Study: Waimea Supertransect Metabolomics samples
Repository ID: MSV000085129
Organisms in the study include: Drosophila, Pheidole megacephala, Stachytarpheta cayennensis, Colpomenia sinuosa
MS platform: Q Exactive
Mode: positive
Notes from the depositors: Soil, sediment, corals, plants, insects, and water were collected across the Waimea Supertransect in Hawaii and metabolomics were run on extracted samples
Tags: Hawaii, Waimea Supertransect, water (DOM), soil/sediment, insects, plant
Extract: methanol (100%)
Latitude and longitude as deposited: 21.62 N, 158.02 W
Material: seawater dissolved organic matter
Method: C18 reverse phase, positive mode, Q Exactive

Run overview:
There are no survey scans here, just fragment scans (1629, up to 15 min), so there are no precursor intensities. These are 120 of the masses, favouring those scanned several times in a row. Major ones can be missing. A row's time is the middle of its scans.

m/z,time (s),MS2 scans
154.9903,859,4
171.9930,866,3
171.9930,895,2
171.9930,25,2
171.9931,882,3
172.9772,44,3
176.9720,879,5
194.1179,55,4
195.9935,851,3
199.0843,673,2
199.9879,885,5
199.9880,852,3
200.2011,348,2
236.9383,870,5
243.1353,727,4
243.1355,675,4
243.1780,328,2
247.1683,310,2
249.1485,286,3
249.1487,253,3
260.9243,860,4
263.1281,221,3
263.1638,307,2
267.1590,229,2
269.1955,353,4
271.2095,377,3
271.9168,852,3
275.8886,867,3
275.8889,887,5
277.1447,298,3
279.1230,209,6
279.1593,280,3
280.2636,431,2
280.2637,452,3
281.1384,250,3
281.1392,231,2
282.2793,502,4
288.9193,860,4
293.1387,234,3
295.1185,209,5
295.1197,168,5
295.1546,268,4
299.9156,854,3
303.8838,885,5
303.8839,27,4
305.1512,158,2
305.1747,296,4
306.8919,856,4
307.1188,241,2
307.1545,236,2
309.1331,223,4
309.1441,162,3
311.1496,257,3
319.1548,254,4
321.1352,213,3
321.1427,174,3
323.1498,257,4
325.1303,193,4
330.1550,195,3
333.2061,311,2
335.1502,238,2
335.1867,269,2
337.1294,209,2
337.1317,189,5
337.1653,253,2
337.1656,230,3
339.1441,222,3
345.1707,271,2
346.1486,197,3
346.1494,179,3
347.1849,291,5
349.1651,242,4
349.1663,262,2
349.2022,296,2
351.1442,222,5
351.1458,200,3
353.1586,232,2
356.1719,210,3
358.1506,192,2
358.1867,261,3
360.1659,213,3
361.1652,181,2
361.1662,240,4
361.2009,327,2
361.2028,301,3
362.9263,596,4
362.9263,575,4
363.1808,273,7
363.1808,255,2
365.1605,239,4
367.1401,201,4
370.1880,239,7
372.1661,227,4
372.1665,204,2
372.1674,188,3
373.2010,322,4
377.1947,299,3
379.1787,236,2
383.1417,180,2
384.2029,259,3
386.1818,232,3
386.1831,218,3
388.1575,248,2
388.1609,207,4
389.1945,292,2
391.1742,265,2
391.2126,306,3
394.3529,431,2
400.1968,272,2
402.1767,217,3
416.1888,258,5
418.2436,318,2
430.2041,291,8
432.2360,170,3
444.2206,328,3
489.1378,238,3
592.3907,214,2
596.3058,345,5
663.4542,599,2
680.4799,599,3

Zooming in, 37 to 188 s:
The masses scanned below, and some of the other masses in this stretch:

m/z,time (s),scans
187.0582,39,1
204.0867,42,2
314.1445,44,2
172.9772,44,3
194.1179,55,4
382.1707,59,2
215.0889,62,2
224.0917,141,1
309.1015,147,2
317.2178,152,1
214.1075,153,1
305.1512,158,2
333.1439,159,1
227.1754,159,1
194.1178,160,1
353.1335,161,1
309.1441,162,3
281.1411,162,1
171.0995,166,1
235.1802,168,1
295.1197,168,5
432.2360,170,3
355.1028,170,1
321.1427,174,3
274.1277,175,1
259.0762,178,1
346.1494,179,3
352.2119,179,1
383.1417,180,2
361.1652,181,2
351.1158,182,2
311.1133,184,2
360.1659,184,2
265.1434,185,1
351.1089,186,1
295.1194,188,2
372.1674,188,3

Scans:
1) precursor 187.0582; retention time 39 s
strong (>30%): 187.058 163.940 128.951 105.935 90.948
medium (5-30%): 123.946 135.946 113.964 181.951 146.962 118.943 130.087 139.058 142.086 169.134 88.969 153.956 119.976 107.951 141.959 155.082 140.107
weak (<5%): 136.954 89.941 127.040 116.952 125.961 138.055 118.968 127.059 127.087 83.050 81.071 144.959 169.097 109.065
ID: Likely inorganic or metal-containing ion. A better scan would help confirm this. Confidence 0.78.

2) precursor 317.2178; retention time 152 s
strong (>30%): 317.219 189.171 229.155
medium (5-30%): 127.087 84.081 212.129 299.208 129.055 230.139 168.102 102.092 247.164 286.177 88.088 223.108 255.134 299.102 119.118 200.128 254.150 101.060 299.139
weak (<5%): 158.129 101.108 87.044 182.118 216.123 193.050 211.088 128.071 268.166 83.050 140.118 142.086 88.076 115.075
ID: Mass differences fit H2O to 299.208, CH5N to 286.177. Formula candidates: C14H29N4O4+, score 0.76. The first would be C14H28N4O4 as [M+H]+. Assuming C14H29N4O4+: assigned ions: 299.208 C14H27N4O3+, 286.177 C13H24N3O4+, 268.166 C13H22N3O3+, 254.150 C12H20N3O3+, 230.139 C11H20NO4+, 229.155 C11H21N2O3+, 216.123 C10H18NO4+, 212.129 C11H18NO3+, 200.128 C10H18NO3+, 189.171 C8H21N4O+, 182.118 C10H16NO2+, 168.102 C9H14NO2+, 158.129 C7H16N3O+, 142.086 C7H12NO2+, 140.118 C7H14N3+, 129.055 C6H9O3+, 128.071 C6H10NO2+, 127.087 C6H11N2O+, 119.118 C5H15N2O+, 115.075 C6H11O2+, 102.092 C5H12NO+, 101.108 C5H13N2+, 101.060 C5H9O2+, 88.088 C3H10N3+, 88.076 C4H10NO+, 87.044 C4H7O2+, 84.081 C5H10N+, 83.050 C5H7O+. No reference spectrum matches.

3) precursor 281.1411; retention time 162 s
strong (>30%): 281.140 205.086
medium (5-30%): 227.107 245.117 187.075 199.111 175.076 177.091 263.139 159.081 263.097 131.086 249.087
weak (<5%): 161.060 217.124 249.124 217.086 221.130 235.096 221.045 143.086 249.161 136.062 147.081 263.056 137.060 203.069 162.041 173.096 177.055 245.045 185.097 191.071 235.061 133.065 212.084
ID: Small ions: 143.086 C11H11+, 131.086 C10H11+. Formula: undetermined. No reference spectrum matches.

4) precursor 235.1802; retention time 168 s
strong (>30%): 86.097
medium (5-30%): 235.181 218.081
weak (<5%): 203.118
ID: Ion formula probably C14H23N2O+. This spectrum alone may not be enough to confirm it. Confidence 0.72.
Peak formulas, by exact mass: 235.181: precursor; 86.097: C5H12N+

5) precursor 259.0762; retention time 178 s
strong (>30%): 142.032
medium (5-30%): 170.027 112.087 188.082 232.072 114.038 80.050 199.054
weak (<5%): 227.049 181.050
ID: Small ions: 80.050 C5H6N+. Formula candidates: C10H15N2O4S+, score 0.37. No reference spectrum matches.

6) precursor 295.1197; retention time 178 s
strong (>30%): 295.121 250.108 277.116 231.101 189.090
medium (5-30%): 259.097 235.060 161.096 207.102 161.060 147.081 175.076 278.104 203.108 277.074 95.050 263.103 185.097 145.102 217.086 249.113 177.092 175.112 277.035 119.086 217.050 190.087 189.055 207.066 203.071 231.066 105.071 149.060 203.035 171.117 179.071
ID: Likely metal adduct ion. Confidence 0.61.

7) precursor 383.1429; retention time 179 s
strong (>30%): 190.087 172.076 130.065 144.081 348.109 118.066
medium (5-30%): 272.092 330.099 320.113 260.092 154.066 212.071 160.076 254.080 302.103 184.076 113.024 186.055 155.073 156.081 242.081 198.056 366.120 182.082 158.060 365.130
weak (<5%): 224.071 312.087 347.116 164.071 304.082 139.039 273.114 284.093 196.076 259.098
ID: Small ions: 156.081 C11H10N+, 144.081 C10H10N+, 130.065 C9H8N+, 118.066 C8H8N+, 113.024 C5H5O3+. Formula candidates: C17H23N2O8+, score 0.27. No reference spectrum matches.

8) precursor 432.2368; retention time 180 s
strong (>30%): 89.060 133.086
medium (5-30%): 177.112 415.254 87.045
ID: Small ions: 89.060 C4H9O2+, 87.045 C4H7O2+. Formula: undetermined. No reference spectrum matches.

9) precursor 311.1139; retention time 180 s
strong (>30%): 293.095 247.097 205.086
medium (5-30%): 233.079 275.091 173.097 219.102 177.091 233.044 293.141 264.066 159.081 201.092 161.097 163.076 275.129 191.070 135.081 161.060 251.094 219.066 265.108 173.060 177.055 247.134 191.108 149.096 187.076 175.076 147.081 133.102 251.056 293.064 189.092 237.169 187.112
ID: Mass differences fit CH2O2 to 265.108, C2H4O2 to 251.094. Small ions: 133.102 C10H13+. Formula: undetermined. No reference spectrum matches.

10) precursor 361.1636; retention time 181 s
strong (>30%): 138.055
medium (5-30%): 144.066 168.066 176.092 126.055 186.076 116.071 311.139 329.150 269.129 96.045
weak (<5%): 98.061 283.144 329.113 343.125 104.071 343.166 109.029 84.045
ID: Ion formula probably C15H25N2O8+. Confidence 0.62.
Peak formulas, by exact mass: 186.076: C8H12NO4+; 176.092: C7H14NO4+; 168.066: C8H10NO3+; 144.066: C6H10NO3+; 138.055: C7H8NO2+; 126.055: C6H8NO2+; 116.071: C5H10NO2+; 98.061: C5H8NO+; 96.045: C5H6NO+
Structure candidates, most likely first: COC(=O)C(C)NC(=O)C(C)OC1C(O)C2COC(O2)C1NC(C)=O as [M+H]+ (in silico) (9%); COC(=O)C(C)NC(=O)C(C)OC1C(O)C(CO)OC(O)C1NC(C)=O as [M+H-H2O]+ (in silico) (4%); not listed (87%)

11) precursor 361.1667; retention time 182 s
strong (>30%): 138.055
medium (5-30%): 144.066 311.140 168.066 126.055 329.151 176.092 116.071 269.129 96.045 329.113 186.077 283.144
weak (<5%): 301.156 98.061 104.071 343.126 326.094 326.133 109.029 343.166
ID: Small ions: 144.066 C6H10NO3+, 116.071 C5H10NO2+, 96.045 C5H6NO+. Formula: undetermined. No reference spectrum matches.

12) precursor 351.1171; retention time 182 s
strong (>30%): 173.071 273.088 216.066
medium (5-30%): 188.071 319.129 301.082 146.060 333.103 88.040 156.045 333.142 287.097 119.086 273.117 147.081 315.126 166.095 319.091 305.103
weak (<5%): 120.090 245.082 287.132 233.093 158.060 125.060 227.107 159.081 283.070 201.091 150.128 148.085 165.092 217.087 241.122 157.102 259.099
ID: Formula candidates: C17H20FN2O3S+, score 0.53; C16H19N2O7+, score 0.18. The first would be C17H19FN2O3S as [M+H]+. Assuming C17H20FN2O3S+: fragment formulas: 319.091 C16H16FN2O2S+, 301.082 C16H14FN2OS+, 283.070 C16H12FN2S+, 273.088 C15H14FN2S+, 233.093 C12H13N2O3+, 227.107 C15H15O2+, 216.066 C12H10NO3+, 188.071 C11H10NO2+, 173.071 C10H9N2O+, 159.081 C11H11O+, 158.060 C10H8NO+, 156.045 C10H6NO+, 147.081 C10H11O+, 146.060 C9H8NO+, 125.060 C7H9O2+, 88.040 C3H6NO2+. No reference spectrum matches.

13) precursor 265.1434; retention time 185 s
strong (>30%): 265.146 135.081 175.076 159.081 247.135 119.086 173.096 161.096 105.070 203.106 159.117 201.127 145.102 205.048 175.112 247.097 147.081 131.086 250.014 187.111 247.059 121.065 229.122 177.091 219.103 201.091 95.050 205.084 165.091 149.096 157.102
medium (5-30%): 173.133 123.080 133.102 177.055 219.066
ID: Likely formula C15H20O4 ([M+H]+, ion C15H21O4+). Confidence 0.79.
Peak formulas, by exact mass: 265.146: precursor; 247.135: C15H19O3+ (loss of H2O); 229.122: C15H17O2+ (loss of 2 H2O); 219.103: C13H15O3+ (loss of C2H6O); 203.106: C13H15O2+ (loss of C2H6O2); 201.091: C13H13O2+; 177.091: C11H13O2+ (loss of C4H8O2); 177.055: C10H9O3+ (loss of C5H12O); 175.112: C12H15O+ (loss of C3H6O3); 175.076: C11H11O2+ (loss of C4H10O2); 173.133: C13H17+ (loss of C2H4O4); 173.096: C12H13O+ (loss of C3H8O3); 165.091: C10H13O2+; 161.096: C11H13O+; 159.117: C12H15+; 159.081: C11H11O+; 157.102: C12H13+; 149.096: C10H13O+; 147.081: C10H11O+; 145.102: C11H13+; 135.081: C9H11O+; 133.102: C10H13+; 131.086: C10H11+; 123.080: C8H11O+; 121.065: C8H9O+; 119.086: C9H11+; 105.070: C8H9+; 95.050: C6H7O+

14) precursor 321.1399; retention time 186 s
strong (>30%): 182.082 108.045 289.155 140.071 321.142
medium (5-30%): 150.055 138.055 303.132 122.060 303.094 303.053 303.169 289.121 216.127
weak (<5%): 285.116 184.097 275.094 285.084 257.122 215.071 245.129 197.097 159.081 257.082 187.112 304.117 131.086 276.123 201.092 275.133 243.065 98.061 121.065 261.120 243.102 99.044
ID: Mass differences fit H2O to 303.132. Small ions: 108.045 C6H6NO+. Formula: undetermined. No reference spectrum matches.

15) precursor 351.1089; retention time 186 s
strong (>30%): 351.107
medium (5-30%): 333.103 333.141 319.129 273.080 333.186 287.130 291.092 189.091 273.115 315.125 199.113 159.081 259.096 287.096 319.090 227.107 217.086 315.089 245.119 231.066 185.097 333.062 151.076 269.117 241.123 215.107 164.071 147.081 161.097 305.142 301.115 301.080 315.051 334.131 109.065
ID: Composition C17H19O8+; not identified further. A better scan would help confirm this.

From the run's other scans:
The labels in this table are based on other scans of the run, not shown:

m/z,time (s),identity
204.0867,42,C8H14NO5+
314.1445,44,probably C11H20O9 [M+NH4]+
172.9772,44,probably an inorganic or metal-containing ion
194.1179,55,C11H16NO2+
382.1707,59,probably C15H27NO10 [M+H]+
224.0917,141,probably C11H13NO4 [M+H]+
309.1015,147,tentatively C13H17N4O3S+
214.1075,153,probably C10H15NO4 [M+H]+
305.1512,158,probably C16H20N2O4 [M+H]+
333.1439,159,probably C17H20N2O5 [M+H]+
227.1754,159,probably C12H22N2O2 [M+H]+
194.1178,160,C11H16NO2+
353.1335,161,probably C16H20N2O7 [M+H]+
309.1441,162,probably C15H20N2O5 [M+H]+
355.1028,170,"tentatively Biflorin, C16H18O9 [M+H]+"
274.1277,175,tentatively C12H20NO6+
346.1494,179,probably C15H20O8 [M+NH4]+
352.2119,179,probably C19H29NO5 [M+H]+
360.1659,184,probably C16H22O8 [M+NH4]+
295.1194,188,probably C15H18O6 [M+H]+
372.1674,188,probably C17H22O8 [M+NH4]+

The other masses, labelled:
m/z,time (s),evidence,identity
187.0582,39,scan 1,probably an inorganic or metal-containing ion
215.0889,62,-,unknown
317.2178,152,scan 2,unknown
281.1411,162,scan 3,unknown
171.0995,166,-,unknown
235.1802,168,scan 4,tentatively C14H23N2O+
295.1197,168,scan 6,probably a metal adduct ion
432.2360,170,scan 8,unknown
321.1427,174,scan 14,unknown
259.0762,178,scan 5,unknown
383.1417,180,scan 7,unknown
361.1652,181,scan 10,tentatively C15H25N2O8+
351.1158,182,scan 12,unknown
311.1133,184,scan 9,unknown
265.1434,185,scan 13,probably C15H20O4 [M+H]+
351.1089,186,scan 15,probably C17H19O8+